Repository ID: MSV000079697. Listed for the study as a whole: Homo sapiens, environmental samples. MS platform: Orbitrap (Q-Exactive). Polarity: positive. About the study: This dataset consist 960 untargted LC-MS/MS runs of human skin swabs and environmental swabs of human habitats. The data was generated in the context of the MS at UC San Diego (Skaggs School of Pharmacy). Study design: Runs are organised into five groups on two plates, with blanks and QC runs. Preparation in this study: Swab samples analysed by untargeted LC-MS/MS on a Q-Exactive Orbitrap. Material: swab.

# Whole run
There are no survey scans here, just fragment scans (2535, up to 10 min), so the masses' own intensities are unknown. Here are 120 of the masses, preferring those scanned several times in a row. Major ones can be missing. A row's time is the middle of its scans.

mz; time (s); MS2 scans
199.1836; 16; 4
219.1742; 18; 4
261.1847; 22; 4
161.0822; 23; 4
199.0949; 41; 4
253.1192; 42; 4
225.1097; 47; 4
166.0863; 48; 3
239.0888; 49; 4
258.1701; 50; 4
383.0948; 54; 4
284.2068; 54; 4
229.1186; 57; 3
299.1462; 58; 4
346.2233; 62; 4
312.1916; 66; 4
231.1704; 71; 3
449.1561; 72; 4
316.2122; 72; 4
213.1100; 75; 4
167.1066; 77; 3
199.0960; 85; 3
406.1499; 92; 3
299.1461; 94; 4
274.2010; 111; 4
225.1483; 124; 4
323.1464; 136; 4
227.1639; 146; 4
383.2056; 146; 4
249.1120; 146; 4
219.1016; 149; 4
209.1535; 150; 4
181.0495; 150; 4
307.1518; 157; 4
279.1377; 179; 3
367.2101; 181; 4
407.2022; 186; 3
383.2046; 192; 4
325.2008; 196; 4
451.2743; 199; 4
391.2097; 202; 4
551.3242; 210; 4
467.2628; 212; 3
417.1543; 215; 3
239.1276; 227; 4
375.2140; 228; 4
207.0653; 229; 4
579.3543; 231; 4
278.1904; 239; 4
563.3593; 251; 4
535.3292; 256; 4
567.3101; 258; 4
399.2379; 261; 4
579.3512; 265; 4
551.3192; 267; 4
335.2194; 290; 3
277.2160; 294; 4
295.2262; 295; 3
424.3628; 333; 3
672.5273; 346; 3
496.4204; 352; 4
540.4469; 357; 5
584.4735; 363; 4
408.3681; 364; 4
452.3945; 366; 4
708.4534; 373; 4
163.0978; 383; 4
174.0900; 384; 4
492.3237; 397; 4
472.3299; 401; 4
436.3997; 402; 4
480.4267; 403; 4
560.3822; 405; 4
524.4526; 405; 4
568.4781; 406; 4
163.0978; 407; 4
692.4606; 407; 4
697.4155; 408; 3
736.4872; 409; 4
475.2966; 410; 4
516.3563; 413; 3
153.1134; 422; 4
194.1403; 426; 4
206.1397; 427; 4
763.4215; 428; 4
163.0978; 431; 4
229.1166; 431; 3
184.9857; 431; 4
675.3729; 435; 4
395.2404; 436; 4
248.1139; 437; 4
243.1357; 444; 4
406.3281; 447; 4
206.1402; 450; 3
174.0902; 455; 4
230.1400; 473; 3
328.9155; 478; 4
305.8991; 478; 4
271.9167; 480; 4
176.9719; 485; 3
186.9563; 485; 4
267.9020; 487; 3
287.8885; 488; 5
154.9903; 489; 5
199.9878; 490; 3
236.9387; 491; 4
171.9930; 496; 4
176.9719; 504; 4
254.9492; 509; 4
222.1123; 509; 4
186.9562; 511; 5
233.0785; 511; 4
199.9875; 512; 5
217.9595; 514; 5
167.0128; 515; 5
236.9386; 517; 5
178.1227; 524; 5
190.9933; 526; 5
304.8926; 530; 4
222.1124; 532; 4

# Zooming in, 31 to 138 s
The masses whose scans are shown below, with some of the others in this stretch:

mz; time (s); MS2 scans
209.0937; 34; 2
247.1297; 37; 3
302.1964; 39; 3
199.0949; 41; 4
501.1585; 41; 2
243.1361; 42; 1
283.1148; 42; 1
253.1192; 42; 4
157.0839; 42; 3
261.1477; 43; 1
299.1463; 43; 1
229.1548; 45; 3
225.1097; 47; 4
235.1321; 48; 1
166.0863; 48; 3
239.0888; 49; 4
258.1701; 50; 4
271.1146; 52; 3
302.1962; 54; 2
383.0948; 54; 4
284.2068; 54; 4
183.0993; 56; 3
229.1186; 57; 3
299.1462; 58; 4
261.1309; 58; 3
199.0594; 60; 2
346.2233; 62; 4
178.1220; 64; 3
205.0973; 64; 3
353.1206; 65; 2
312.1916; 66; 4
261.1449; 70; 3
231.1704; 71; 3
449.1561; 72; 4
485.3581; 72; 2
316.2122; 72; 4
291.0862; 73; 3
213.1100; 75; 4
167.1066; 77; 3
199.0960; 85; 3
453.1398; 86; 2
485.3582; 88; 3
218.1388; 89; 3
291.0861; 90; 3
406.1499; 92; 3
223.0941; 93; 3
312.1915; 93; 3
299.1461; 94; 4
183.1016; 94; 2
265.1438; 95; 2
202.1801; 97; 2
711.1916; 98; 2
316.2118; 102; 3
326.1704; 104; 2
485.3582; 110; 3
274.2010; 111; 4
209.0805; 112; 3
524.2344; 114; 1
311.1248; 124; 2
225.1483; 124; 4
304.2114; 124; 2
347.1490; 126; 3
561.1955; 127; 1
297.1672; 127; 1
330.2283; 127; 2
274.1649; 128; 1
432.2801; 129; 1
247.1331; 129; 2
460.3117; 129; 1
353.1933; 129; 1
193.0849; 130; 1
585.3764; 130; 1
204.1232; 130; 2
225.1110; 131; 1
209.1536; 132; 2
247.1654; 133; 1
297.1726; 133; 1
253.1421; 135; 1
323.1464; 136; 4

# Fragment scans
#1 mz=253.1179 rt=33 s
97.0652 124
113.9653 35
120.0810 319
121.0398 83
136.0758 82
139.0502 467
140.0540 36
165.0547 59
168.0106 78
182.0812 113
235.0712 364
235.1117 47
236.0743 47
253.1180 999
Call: Likely formula C12H16N2O4 ([M+H]+, ion C12H17N2O4+). A better scan would help confirm this.
Annotated peaks: 97.0652 C6H9O+ | 120.0810 C8H10N+ | 121.0398 C6H5N2O+ | 136.0758 C8H10NO+ | 139.0502 C6H7N2O2+ | 165.0547 C9H9O3+ (C3H8N2O lost) | 182.0812 C9H12NO3+ (C3H5NO lost) | 253.1180 precursor

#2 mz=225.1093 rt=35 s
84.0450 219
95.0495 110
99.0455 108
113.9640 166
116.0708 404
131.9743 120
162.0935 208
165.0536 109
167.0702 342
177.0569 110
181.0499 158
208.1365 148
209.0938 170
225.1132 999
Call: Low-mass fragments fit 116.0708 C5H10NO2+.

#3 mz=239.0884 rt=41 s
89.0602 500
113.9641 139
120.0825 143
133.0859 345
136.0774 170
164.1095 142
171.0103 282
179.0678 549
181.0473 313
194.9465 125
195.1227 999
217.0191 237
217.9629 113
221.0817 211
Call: Mass differences fit C2H4O2 to 179.0678. Low-mass fragments fit 89.0602 C4H9O2+.

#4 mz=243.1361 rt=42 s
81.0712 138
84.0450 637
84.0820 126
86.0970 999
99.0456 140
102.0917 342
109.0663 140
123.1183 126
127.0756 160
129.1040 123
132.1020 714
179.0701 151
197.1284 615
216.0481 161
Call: Low-mass fragments fit 127.0756 C7H11O2+, 102.0917 C5H12NO+, 86.0970 C5H12N+, 84.0450 C4H6NO+.

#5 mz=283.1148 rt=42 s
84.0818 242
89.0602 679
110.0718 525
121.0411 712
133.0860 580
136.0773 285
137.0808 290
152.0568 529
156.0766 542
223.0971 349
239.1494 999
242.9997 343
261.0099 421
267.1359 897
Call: Low-mass fragments fit 156.0766 C6H10N3O2+, 89.0602 C4H9O2+.

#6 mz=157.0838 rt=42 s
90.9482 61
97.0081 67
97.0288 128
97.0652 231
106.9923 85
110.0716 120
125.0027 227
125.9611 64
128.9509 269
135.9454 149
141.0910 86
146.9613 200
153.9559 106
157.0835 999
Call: Ion formula probably C6H14NaO3+. This spectrum alone may not be enough to confirm it.

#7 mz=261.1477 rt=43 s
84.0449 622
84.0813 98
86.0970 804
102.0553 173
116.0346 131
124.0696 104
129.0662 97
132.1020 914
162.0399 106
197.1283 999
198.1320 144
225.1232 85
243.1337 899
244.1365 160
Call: Low-mass fragments fit 86.0970 C5H12N+, 84.0813 C5H10N+, 84.0449 C4H6NO+.

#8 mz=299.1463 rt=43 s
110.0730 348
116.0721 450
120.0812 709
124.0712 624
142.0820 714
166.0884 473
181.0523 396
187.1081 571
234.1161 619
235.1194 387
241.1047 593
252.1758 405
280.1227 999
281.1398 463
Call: Not annotated.

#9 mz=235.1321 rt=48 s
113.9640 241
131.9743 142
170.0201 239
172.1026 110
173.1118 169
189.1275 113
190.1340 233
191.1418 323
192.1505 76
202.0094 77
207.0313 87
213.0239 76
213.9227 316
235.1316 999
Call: Mass differences fit CO2 to 191.1418, CH2O2 to 189.1275.

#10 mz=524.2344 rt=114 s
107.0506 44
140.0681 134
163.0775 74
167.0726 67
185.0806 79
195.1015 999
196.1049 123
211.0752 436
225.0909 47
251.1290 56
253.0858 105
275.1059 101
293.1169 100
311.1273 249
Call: Likely formula C22H34O13 ([M+NH4]+, ion C22H38NO13+). A better scan would help confirm this.
Annotated peaks: 185.0806 C9H13O4+ | 195.1015 C11H15O3+ | 211.0752 C14H11O2+ | 225.0909 C15H13O2+ | 251.1290 C14H19O4+ | 253.0858 C16H13O3+ | 275.1059 C19H15O2+

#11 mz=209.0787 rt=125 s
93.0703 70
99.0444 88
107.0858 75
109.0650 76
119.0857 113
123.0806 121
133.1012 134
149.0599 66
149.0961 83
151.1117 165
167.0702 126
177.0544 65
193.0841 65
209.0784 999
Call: Low-mass fragments fit 109.0650 C7H9O+, 107.0858 C8H11+, 99.0444 C5H7O2+, 93.0703 C7H9+.

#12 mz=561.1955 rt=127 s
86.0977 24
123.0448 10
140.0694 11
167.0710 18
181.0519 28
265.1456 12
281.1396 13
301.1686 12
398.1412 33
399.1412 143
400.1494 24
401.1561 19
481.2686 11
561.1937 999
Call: Mass differences fit C6H10O5 to 399.1412. Low-mass fragments fit 123.0448 C7H7O2+.

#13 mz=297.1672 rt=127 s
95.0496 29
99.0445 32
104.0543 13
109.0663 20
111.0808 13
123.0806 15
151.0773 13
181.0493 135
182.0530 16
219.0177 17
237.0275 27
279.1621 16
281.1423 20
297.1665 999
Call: Ion formula probably C14H26NaO5+. This spectrum alone may not be enough to confirm it.

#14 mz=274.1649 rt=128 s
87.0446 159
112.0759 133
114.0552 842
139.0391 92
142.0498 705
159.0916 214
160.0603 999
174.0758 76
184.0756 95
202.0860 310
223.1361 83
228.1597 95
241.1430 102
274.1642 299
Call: Likely formula C13H23NO5 ([M+H]+, ion C13H24NO5+). Likely class: Carboxylic acids and derivatives.
Annotated peaks: 87.0446 C4H7O2+ | 112.0759 C6H10NO+ | 114.0552 C5H8NO2+ | 139.0391 C7H7O3+ | 142.0498 C6H8NO3+ | 160.0603 C6H10NO4+ | 174.0758 C7H12NO4+ | 228.1597 C12H22NO3+ (CH2O2 lost) | 274.1642 precursor

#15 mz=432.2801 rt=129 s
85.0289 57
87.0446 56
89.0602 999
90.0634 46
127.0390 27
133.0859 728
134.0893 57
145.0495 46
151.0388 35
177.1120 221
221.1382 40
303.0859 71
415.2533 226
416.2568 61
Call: [M+NH4]+ of C18H38O10, probably Nonaethylene glycol, OCCOCCOCCOCCOCCOCCOCCOCCOCCO. Likely class: Organooxygen compounds.
Possible structures for C18H38O10 [M+NH4]+ (probability): Nonaethylene glycol, OCCOCCOCCOCCOCCOCCOCCOCCOCCO, p=0.87 | none of these, p=0.13
Annotated peaks: 85.0289 C4H5O2+ | 87.0446 C4H7O2+ | 89.0602 C4H9O2+ | 133.0859 C6H13O3+ | 145.0495 C6H9O4+ | 177.1120 C8H17O4+ | 415.2533 C18H39O10+ (NH3 lost)

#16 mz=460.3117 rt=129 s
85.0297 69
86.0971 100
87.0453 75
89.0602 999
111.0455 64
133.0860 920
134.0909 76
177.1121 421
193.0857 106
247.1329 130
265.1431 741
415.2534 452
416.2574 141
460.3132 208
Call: Likely formula C20H42O10 ([M+NH4]+, ion C20H46NO10+).
Possible structures for C20H42O10 [M+NH4]+ (probability): PEG-10EO, CCOCCOCCOCCOCCOCCOCCOCCOCCOCCO, p=0.16 | CCC(O)COCCOCCOCCOCCOCCOCCOCCOCCO, p=0.06 | none of these, p=0.78
Annotated peaks: 89.0602 C4H9O2+ | 133.0860 C6H13O3+ | 177.1121 C8H17O4+ | 193.0857 C11H13O3+ | 247.1329 C15H19O3+ | 415.2534 C18H39O10+ (C2H7N lost) | 460.3132 precursor

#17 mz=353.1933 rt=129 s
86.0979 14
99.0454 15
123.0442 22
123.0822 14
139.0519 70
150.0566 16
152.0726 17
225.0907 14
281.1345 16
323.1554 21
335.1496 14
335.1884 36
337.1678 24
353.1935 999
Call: No confident match or formula.

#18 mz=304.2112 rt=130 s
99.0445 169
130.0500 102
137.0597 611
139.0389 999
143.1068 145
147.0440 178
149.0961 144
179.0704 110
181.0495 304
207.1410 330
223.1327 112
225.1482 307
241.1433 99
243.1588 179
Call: Ion formula probably C15H30NO5+. A better scan would help confirm this.
Annotated peaks: 99.0445 C5H7O2+ | 137.0597 C8H9O2+ | 139.0389 C7H7O3+ | 143.1068 C8H15O2+ | 147.0440 C9H7O2+ | 149.0961 C10H13O+ | 223.1327 C13H19O3+ | 225.1482 C13H21O3+ | 241.1433 C13H21O4+ | 243.1588 C13H23O4+ (C2H7NO lost)

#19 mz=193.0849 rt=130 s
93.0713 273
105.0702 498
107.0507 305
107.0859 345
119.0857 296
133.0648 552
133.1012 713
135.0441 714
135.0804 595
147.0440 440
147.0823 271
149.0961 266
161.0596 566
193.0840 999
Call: Mass differences fit CH4O to 161.0596, C2H6O to 147.0440, C2H4O2 to 133.0648, C2H2O3 to 119.0857. Low-mass fragments fit 133.1012 C10H13+, 119.0857 C9H11+, 107.0859 C8H11+, 105.0702 C8H9+.

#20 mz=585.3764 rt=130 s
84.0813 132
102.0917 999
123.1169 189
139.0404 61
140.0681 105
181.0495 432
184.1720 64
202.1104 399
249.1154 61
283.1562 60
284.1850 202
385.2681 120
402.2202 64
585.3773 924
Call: Ion formula probably C30H53N2O9+.
Possible structures for C30H52N2O9 [M+H]+ (probability): CC1(C)CC(OC(=O)CCC(=O)OC2CC(C)(C)N(CCOC(=O)CCC(=O)O)C(C)(C)C2)CC(C)(C)N1CCO (in silico), p=0.10 | none of these, p=0.90
Annotated peaks: 84.0813 C5H10N+ | 102.0917 C5H12NO+ | 123.1169 C9H15+ | 181.0495 C9H9O4+ | 202.1104 C12H14N2O+• | 284.1850 C15H26NO4+ | 385.2681 C20H37N2O5+ | 585.3773 precursor

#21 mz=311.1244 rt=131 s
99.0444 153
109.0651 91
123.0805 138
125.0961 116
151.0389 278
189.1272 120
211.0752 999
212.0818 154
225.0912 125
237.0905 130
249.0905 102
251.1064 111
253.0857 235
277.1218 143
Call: Candidate ion formulas, none certain: C17H20NaO4+ 0.09. Low-mass fragments fit 109.0651 C7H9O+, 99.0444 C5H7O2+.

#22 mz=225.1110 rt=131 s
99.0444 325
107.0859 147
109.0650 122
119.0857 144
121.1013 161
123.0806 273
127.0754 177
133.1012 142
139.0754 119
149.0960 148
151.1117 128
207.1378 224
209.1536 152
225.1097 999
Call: Mass differences fit C2H2O3 to 151.1117. Low-mass fragments fit 133.1012 C10H13+, 121.1013 C9H13+, 119.0857 C9H11+, 109.0650 C7H9O+, 107.0859 C8H11+, 99.0444 C5H7O2+.

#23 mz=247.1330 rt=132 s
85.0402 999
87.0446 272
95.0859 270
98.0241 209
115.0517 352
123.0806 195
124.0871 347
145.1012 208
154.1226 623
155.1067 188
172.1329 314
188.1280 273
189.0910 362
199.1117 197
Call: Low-mass fragments fit 145.1012 C11H13+, 95.0859 C7H11+, 87.0446 C4H7O2+, 85.0402 C3H5N2O+.

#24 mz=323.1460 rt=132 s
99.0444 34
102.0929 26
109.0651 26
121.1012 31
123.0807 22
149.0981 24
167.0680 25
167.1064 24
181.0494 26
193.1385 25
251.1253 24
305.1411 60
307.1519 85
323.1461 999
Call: Low-mass fragments fit 123.0807 C8H11O+, 121.1012 C9H13+, 109.0651 C7H9O+, 99.0444 C5H7O2+.

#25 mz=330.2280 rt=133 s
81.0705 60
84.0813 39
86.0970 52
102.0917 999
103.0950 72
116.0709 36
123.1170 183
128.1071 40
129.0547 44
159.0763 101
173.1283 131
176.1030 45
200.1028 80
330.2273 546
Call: Likely formula C17H31NO5 ([M+H]+, ion C17H32NO5+). Likely class: Fatty Acyls.
Possible structures for C17H31NO5 [M+H]+ (probability): CCOC(=O)CCC(=O)OC1CC(C)(C)N(CCO)C(C)(C)C1 (in silico), p=0.20 | CCOC(=O)CCC(=O)OC(C)N1C(C)(C)CC(O)CC1(C)C, p=0.03 | none of these, p=0.77
Annotated peaks: 81.0705 C6H9+ | 86.0970 C5H12N+ | 102.0917 C5H12NO+ | 123.1170 C9H15+ | 128.1071 C7H14NO+ | 129.0547 C6H9O3+ | 330.2273 precursor

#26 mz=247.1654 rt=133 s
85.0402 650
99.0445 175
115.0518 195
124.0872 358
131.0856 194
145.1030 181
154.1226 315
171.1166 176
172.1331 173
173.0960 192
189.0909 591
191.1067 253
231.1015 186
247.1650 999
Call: The ion at 124.0872 would be the monomer if this is a proton-bound dimer. Mass differences fit C2H5NO2 to 172.1331. Low-mass fragments fit 99.0445 C5H7O2+, 85.0402 C3H5N2O+.

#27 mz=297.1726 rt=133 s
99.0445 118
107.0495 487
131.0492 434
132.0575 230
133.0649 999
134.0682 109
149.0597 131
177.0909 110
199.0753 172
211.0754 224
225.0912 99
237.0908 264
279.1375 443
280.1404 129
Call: Candidate ion formulas, none certain: C16H26ClN2O+ 0.17. Low-mass fragments fit 107.0495 C7H7O+.

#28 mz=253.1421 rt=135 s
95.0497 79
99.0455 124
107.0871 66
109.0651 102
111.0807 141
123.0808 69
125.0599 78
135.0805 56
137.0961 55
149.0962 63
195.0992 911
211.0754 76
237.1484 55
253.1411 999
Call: Low-mass fragments fit 125.0599 C7H9O2+, 123.0808 C8H11O+, 111.0807 C7H11O+, 109.0651 C7H9O+, 95.0497 C6H7O+.

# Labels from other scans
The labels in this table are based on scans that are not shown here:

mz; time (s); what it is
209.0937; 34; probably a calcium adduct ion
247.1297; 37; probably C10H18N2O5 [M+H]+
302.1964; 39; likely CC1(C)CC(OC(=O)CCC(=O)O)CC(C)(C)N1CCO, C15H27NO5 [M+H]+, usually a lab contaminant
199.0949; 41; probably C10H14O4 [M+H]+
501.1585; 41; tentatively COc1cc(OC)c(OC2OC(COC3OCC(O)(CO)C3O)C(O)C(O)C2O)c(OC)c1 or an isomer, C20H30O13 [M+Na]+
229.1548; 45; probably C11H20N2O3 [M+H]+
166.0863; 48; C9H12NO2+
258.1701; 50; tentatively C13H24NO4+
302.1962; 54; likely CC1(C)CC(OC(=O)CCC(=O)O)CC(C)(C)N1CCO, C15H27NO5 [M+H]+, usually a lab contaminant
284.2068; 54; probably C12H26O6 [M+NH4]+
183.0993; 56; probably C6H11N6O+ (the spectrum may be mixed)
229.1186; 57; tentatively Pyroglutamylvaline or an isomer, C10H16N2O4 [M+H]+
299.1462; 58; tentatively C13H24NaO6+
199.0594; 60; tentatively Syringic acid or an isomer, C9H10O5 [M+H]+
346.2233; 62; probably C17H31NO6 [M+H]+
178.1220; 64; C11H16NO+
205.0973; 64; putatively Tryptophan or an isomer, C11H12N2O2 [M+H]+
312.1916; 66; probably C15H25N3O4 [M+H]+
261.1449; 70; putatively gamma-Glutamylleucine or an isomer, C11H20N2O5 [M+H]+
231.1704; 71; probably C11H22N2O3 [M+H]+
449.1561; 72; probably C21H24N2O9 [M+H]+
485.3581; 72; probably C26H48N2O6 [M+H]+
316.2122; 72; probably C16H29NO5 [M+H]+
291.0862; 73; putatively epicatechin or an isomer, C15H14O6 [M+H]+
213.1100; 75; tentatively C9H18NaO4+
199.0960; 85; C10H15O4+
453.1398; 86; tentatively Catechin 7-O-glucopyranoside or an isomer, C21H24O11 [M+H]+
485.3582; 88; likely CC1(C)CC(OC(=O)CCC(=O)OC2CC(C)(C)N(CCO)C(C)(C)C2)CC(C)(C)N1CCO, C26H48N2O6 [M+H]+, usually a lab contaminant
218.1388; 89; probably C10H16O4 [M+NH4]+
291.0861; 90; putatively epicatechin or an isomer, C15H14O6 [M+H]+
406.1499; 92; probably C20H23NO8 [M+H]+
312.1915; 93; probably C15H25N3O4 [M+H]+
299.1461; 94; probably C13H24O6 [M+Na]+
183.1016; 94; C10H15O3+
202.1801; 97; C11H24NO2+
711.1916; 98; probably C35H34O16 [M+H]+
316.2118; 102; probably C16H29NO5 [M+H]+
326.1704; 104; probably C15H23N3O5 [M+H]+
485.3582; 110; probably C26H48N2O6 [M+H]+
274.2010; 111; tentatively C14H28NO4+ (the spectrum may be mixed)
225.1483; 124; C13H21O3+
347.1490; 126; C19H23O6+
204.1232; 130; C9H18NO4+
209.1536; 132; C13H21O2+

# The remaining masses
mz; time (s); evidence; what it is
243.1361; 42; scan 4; not assigned
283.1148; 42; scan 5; not assigned
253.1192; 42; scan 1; probably C12H16N2O4 [M+H]+
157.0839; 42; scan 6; tentatively C6H14NaO3+
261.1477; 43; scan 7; not assigned
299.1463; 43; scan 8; not assigned
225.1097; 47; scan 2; not assigned
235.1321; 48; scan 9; not assigned
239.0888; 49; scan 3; not assigned
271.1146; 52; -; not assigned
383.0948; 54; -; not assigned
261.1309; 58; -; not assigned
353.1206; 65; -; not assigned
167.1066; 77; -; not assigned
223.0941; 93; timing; probably [M+Na]+ of the molecule that gives 218.1388 (C10H16O4)
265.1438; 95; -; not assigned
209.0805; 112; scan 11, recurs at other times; not assigned (perhaps background, or a peak's tail)
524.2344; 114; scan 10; probably C22H34O13 [M+NH4]+
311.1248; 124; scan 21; not assigned
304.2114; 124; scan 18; tentatively C15H30NO5+
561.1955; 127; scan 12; not assigned
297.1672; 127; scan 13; tentatively C14H26NaO5+
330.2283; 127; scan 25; probably C17H31NO5 [M+H]+
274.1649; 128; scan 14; probably C13H23NO5 [M+H]+
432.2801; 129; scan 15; likely Nonaethylene glycol, C18H38O10 [M+NH4]+, usually a lab contaminant
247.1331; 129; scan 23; not assigned
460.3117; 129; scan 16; probably C20H42O10 [M+NH4]+
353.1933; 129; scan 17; not assigned
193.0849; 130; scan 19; not assigned
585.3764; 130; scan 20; tentatively C30H53N2O9+
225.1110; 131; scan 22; not assigned
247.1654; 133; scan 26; not assigned
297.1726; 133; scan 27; not assigned
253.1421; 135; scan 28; not assigned
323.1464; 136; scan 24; not assigned

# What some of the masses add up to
- At 89 s, 2 masses probably come from one molecule, C10H16O4: 218.1388 [M+NH4]+ and 223.0941 [M+Na]+.